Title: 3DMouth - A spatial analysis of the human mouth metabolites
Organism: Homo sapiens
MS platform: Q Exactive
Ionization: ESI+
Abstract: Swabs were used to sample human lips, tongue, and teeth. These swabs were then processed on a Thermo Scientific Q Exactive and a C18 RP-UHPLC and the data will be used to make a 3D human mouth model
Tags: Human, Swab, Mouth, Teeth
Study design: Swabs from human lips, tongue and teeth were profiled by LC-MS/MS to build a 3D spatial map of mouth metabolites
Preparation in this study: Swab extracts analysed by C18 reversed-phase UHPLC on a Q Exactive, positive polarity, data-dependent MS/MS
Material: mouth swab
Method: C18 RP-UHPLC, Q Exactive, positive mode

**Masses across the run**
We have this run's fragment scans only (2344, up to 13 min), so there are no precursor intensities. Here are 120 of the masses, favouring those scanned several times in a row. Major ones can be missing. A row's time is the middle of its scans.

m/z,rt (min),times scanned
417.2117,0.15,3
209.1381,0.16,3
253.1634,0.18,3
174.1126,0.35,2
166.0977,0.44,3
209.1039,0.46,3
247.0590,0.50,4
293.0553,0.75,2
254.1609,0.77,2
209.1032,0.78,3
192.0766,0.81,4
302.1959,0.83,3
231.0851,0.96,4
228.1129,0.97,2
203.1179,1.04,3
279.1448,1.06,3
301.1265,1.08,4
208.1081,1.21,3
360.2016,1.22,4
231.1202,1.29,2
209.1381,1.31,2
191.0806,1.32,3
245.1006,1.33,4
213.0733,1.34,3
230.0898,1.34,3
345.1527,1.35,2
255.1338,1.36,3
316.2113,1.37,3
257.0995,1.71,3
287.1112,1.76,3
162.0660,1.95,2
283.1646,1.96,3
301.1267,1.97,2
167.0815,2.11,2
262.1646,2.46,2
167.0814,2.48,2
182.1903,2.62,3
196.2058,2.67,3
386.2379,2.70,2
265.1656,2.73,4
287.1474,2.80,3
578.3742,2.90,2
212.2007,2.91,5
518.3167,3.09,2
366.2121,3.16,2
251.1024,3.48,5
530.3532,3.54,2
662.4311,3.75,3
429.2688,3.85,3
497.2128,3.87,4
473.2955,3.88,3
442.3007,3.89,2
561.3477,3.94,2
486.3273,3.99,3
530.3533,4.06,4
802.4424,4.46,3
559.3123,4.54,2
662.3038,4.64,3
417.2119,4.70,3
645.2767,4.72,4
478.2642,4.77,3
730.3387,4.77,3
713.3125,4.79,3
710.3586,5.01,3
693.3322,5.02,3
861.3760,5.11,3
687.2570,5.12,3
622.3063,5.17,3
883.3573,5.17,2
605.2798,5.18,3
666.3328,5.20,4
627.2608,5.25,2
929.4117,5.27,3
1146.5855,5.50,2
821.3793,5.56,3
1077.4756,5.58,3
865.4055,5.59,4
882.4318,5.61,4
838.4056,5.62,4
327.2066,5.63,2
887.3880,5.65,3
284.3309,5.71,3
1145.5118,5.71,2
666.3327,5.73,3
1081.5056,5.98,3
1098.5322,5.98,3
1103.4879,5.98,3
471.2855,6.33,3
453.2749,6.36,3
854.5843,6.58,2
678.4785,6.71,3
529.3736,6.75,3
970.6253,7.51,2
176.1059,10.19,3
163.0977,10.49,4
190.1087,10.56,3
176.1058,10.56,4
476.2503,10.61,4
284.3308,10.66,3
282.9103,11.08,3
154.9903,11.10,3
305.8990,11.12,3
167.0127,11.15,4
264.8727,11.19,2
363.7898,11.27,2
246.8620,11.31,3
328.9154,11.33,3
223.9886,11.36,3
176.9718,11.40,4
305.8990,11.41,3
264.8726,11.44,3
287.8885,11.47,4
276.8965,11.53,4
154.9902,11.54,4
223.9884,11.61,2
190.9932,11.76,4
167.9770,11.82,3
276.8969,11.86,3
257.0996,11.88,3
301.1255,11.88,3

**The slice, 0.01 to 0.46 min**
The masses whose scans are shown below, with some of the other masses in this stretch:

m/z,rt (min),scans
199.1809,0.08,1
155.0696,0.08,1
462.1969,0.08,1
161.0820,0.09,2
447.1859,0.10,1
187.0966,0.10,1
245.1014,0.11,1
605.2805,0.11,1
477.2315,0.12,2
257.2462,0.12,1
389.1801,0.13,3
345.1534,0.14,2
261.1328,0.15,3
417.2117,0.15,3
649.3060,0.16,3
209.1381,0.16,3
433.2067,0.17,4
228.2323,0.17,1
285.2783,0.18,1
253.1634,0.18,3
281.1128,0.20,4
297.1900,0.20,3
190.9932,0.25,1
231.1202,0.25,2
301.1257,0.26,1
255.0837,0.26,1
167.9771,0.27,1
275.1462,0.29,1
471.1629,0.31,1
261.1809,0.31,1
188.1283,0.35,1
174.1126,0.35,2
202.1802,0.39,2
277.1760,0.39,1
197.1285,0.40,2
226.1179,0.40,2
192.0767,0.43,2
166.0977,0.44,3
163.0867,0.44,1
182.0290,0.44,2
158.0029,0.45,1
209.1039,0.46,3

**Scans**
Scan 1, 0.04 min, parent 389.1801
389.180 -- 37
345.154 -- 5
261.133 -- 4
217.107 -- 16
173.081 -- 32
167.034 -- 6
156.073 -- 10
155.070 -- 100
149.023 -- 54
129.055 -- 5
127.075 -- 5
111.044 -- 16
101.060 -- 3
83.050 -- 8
Tentatively 1,4,7,14,17-pentaoxacyclotricosane-8,13,18,23-tetrone, O=C1CCCCC(=O)OCCOC(=O)CCCCC(=O)OCCOCCO1 (C18H28O9, [M+H]+). Confidence 0.65.
Ranked candidates for C18H28O9 [M+H]+:
- 1,4,7,14,17-pentaoxacyclotricosane-8,13,18,23-tetrone, O=C1CCCCC(=O)OCCOC(=O)CCCCC(=O)OCCOCCO1 0.65
- other 0.35
Peaks:
- 389.180 C18H29O9+ (precursor)
- 345.154 C16H25O8+ (loss of C2H4O)
- 217.107 C10H17O5+ (loss of C8H12O4)
- 173.081 C8H13O4+
- 167.034 C8H7O4+
- 149.023 C8H5O3+
- 129.055 C6H9O3+
- 127.075 C7H11O2+
- 111.044 C6H7O2+
- 83.050 C5H7O+

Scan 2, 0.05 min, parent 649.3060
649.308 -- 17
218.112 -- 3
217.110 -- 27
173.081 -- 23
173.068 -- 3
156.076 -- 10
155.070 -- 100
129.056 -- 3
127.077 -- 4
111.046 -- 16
Best ion formula, uncertain: C30H49O15+. Confidence 0.66.
Ranked candidates for C30H48O15 [M+H]+:
- O=C1CCCCC(=O)OCCOCCOC(=O)CCCCC(=O)OCCOCCOC(=O)CCCCC(=O)OCCOCCO1 (in silico) 0.22
- other 0.78
Peaks:
- 649.308 C30H49O15+ (precursor)
- 173.081 C8H13O4+
- 111.046 C6H7O2+

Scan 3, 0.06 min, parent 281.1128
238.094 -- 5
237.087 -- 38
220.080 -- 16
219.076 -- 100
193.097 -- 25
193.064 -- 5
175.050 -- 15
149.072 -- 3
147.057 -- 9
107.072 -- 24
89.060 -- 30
Formula candidates: C13H17N2O5+ 0.70. Top candidate: [M+H]+ of C13H16N2O5. If C13H17N2O5+: fragments: 237.087 C11H13N2O4+, 219.076 C11H11N2O3+, 193.097 C10H13N2O2+, 175.050 C9H7N2O2+, 147.057 C8H7N2O+, 107.072 C4H11O3+, 89.060 C4H9O2+.

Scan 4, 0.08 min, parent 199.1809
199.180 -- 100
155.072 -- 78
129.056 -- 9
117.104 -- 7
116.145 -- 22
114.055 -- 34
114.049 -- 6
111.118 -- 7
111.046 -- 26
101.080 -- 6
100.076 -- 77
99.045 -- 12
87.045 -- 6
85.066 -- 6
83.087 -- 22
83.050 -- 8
Best ion formula, uncertain: C11H23N2O+. This scan alone may not settle the call.

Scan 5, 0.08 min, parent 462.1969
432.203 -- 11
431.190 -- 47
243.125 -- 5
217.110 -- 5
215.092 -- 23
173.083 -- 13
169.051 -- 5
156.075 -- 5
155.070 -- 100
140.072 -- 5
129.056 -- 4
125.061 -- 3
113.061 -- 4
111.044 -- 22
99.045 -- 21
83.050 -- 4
Formula candidates: C20H32NO11+ 0.50.

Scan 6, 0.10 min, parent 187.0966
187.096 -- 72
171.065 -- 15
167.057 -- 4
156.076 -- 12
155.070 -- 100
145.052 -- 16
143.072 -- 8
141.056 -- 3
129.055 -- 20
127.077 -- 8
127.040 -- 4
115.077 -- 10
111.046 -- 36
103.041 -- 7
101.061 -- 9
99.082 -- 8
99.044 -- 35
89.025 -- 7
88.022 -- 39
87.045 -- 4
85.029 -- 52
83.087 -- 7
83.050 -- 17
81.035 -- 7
Ion C9H15O4+, likely [M+H]+ of C9H14O4; structure open. Confidence 0.72.
Ranked candidates for C9H14O4 [M+H]+:
- 4-(1-methoxyethoxy)-2,5-dimethylfuran-3-one, COC(C)OC1=C(C)OC(C)C1=O 0.16
- other 0.84
Peaks:
- 187.096 C9H15O4+ (precursor)
- 171.065 C8H11O4+ (loss of CH4)
- 145.052 C6H9O4+ (loss of C3H6)
- 143.072 C7H11O3+ (loss of C2H4O)
- 129.055 C6H9O3+ (loss of C3H6O)
- 127.077 C7H11O2+ (loss of C2H4O2)
- 115.077 C6H11O2+ (loss of C3H4O2)
- 111.046 C6H7O2+ (loss of C3H8O2)
- 103.041 C4H7O3+ (loss of C5H8O)
- 101.061 C5H9O2+ (loss of C4H6O2)
- 99.082 C6H11O+ (loss of C3H4O3)
- 99.044 C5H7O2+ (loss of C4H8O2)
- 85.029 C4H5O2+ (loss of C5H10O2)
- 83.087 C6H11+ (loss of C3H4O4)
- 83.050 C5H7O+ (loss of C4H8O3)
- 81.035 C5H5O+ (loss of C4H10O3)

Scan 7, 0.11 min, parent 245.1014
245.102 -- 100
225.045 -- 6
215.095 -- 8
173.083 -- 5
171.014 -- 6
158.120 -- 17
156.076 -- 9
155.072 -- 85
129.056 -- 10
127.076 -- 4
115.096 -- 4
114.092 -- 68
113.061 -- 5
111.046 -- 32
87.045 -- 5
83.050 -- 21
Best ion formula, uncertain: C10H14N4NaO2+. Confidence 0.82.
Peaks:
- 245.102 C10H14N4NaO2+ (precursor)
- 173.083 C9H9N4+
- 127.076 C7H11O2+ (loss of C3H3N4Na)
- 114.092 C6H12NO+ (loss of C4H2N3NaO)
- 113.061 C6H9O2+ (loss of C4H5N4Na)
- 111.046 C6H7O2+ (loss of C4H7N4Na)
- 87.045 C4H7O2+ (loss of C6H7N4Na)
- 83.050 C5H7O+ (loss of C5H7N4NaO)

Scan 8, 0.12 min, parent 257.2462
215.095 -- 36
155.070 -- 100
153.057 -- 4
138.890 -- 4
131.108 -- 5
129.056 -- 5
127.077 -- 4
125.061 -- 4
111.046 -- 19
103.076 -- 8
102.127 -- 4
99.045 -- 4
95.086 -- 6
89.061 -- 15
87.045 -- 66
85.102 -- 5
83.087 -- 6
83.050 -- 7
Fragments with one fitting formula: 89.061 C4H9O2+, 87.045 C4H7O2+, 83.087 C6H11+. Often a marker: 89.061 (polyethylene glycol unit); isomers are possible.

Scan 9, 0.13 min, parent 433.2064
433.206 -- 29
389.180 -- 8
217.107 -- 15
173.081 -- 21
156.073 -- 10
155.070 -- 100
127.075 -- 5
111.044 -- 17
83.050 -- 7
Tentatively 1,4,7,14,17,20-hexaoxacyclohexacosane-8,13,21,26-tetrone, O=C1CCCCC(=O)OCCOCCOC(=O)CCCCC(=O)OCCOCCO1 (C20H32O10, [M+H]+). Confidence 0.67.
Ranked candidates for C20H32O10 [M+H]+:
- 1,4,7,14,17,20-hexaoxacyclohexacosane-8,13,21,26-tetrone, O=C1CCCCC(=O)OCCOCCOC(=O)CCCCC(=O)OCCOCCO1 0.67
- other 0.33
Peaks:
- 433.206 C20H33O10+ (precursor)
- 389.180 C18H29O9+ (loss of C2H4O)
- 217.107 C10H17O5+
- 173.081 C8H13O4+
- 127.075 C7H11O2+
- 111.044 C6H7O2+
- 83.050 C5H7O+

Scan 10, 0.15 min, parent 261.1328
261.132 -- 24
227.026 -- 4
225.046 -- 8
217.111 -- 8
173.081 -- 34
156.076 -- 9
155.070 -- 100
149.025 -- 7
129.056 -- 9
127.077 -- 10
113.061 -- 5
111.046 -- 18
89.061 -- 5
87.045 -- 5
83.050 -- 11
Reads as magnesium adduct ion (MgC12H19N3O2+). Confidence 0.65.

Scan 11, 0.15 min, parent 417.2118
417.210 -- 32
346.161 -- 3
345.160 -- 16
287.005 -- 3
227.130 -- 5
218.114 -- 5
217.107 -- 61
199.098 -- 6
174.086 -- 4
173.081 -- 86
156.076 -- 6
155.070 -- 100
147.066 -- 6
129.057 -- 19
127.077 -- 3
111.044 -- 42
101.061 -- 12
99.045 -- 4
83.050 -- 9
Ion C20H33O9+, likely [M+H]+ of C20H32O9; structure open. Confidence 0.73.
Ranked candidates for C20H32O9 [M+H]+:
- O=C1CCCCC(=O)OCCOCCOC(=O)CCCCC(=O)OCCCCO1 (in silico) 0.12
- CC1CCOC(=O)CCCCC(=O)OCCOCCOC(=O)CCCCC(=O)O1 (in silico) 0.03
- other 0.85
Peaks:
- 417.210 C20H33O9+ (precursor)
- 227.130 C12H19O4+ (loss of C8H14O5)
- 217.107 C10H17O5+
- 199.098 C10H15O4+
- 173.081 C8H13O4+
- 147.066 C6H11O4+
- 129.057 C6H9O3+
- 111.044 C6H7O2+
- 101.061 C5H9O2+
- 99.045 C5H7O2+
- 83.050 C5H7O+

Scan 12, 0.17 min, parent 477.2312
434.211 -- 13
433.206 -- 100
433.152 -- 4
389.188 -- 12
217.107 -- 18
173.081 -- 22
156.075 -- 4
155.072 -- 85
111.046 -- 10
Ion C22H37O11+, likely [M+H]+ of C22H36O11; structure open. This scan alone may not settle the call. Confidence 0.72.
Ranked candidates for C22H36O11 [M+H]+:
- O=C1CCCCC(=O)OCCOCCOC(=O)CCCCC(=O)OCCOCCOCCO1 (in silico) 0.14
- other 0.86
Peaks:
- 433.206 C20H33O10+ (loss of C2H4O)
- 217.107 C10H17O5+
- 173.081 C8H13O4+
- 111.046 C6H7O2+

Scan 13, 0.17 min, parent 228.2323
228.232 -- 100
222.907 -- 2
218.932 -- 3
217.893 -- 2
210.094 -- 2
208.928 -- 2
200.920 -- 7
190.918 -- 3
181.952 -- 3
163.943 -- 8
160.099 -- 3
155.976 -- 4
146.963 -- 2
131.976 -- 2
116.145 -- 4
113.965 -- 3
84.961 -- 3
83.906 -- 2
Best ion formula, uncertain: C14H30NO+.

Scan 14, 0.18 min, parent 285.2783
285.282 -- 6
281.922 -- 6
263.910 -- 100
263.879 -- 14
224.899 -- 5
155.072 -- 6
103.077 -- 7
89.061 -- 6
Ion formula C18H37O2+; adduct and structure open. This scan alone may not settle the call. Much of the strong signal is not assigned to this ion.

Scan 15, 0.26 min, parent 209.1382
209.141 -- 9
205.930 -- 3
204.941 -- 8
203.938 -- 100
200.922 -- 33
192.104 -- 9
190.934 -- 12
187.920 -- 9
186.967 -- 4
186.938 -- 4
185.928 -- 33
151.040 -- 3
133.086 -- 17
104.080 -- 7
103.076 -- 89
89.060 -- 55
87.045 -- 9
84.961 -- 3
Ion formula C9H21O5+; adduct and structure open.

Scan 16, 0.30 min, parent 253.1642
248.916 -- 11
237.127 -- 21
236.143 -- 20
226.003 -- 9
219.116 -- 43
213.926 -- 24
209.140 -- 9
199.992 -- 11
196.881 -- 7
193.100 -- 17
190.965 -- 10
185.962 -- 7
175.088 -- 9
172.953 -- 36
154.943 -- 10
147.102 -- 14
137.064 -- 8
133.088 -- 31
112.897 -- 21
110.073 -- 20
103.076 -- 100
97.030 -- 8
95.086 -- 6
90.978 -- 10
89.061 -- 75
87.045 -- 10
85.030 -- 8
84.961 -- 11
Ion C11H25O6+, likely [M+H]+ of C11H24O6; structure open. Confidence 0.77.
Ranked candidates for C11H24O6 [M+H]+:
- COCCOCCOCOCCOCCOC 0.15
- 2,5,8,11,14-Pentaoxahexadecan-16-ol, COCCOCCOCCOCCOCCO 0.14
- other 0.71
Peaks:
- 209.140 C9H21O5+ (loss of C2H4O)
- 147.102 C7H15O3+ (loss of C4H10O3)
- 103.076 C5H11O2+ (loss of C6H14O4)
- 97.030 C5H5O2+
- 95.086 C7H11+
- 89.061 C4H9O2+ (loss of C7H16O4)
- 87.045 C4H7O2+
- 85.030 C4H5O2+

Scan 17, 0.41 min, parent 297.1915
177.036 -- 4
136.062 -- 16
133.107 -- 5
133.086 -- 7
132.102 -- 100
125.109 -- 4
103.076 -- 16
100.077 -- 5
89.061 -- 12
Best ion formula, uncertain: C13H29O7+. Much of the strong signal is not assigned to this ion.

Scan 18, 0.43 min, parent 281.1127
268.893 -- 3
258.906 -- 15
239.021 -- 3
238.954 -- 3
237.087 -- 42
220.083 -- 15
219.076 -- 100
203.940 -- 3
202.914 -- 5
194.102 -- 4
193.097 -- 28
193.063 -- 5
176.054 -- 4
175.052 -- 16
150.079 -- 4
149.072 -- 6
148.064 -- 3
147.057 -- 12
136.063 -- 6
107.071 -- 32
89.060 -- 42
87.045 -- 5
Best ion formula, uncertain: C13H17N2O5+. This scan alone may not settle the call. Confidence 0.70.
Ranked candidates for C13H18N2O6 [M+H-H2O]+:
- Cc1ccc(NC(=O)OCCO)cc1NC(=O)OCCO 0.16
- other 0.84
Peaks:
- 237.087 C11H13N2O4+ (loss of C2H4O)
- 219.076 C11H11N2O3+ (loss of C2H6O2)
- 193.097 C10H13N2O2+ (loss of C3H4O3)
- 193.063 C9H9N2O3+ (loss of C4H8O2)
- 175.052 C9H7N2O2+ (loss of C4H10O3)
- 149.072 C8H9N2O+ (loss of C5H8O4)
- 147.057 C8H7N2O+ (loss of C5H10O4)
- 107.071 C4H11O3+ (loss of C9H6N2O2)
- 89.060 C4H9O2+ (loss of C9H8N2O3)
- 87.045 C4H7O2+ (loss of C9H10N2O3)

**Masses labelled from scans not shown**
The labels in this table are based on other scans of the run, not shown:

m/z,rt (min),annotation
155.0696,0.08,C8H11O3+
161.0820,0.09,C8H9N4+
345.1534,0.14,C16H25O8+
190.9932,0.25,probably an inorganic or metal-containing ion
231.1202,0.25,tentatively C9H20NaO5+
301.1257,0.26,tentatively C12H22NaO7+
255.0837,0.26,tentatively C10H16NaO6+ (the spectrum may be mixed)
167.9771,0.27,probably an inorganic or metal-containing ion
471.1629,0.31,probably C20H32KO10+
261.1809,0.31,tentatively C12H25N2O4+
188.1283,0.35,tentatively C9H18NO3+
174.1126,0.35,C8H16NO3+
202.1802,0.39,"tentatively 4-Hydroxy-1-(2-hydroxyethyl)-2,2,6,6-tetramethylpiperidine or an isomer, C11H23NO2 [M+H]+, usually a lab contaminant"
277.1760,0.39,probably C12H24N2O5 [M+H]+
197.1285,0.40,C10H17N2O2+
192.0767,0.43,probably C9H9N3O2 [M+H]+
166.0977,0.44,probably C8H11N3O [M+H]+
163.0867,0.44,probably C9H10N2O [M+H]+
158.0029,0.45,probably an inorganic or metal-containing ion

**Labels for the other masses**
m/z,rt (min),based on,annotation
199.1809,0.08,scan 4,tentatively C11H23N2O+
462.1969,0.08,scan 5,unknown
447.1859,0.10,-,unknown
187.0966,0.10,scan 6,probably C9H14O4 [M+H]+
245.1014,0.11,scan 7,tentatively C10H14N4NaO2+
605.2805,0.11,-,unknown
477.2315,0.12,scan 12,probably C22H36O11 [M+H]+
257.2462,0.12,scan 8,unknown
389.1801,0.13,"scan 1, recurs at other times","tentatively 1,4,7,14,17-pentaoxacyclotricosane-8,13,18,23-tetrone, C18H28O9 [M+H]+, usually a lab contaminant (perhaps background, or a peak's tail)"
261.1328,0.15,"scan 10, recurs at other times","probably a magnesium adduct ion (perhaps background, or a peak's tail)"
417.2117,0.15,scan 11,probably C20H32O9 [M+H]+
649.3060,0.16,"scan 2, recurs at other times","tentatively C30H49O15+ (perhaps background, or a peak's tail)"
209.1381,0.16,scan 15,probably C9H21O5+
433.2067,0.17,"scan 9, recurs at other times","tentatively 1,4,7,14,17,20-hexaoxacyclohexacosane-8,13,21,26-tetrone, C20H32O10 [M+H]+, usually a lab contaminant (perhaps background, or a peak's tail)"
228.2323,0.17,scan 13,tentatively C14H30NO+
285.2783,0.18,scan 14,probably C18H37O2+ (the spectrum may be mixed)
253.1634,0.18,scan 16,probably C11H24O6 [M+H]+
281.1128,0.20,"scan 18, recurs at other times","tentatively C13H17N2O5+ (perhaps background, or a peak's tail)"
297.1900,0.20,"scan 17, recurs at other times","tentatively C13H29O7+ (the spectrum may be mixed) (perhaps background, or a peak's tail)"
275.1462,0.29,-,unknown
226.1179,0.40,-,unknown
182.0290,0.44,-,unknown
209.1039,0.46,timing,probably [M+NH4]+ of the molecule that gives 192.0767 (C9H9N3O2)

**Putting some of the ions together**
- At 0.43 min, 2 masses probably come from one molecule, C9H9N3O2: 192.0767 [M+H]+ and 209.1039 [M+NH4]+.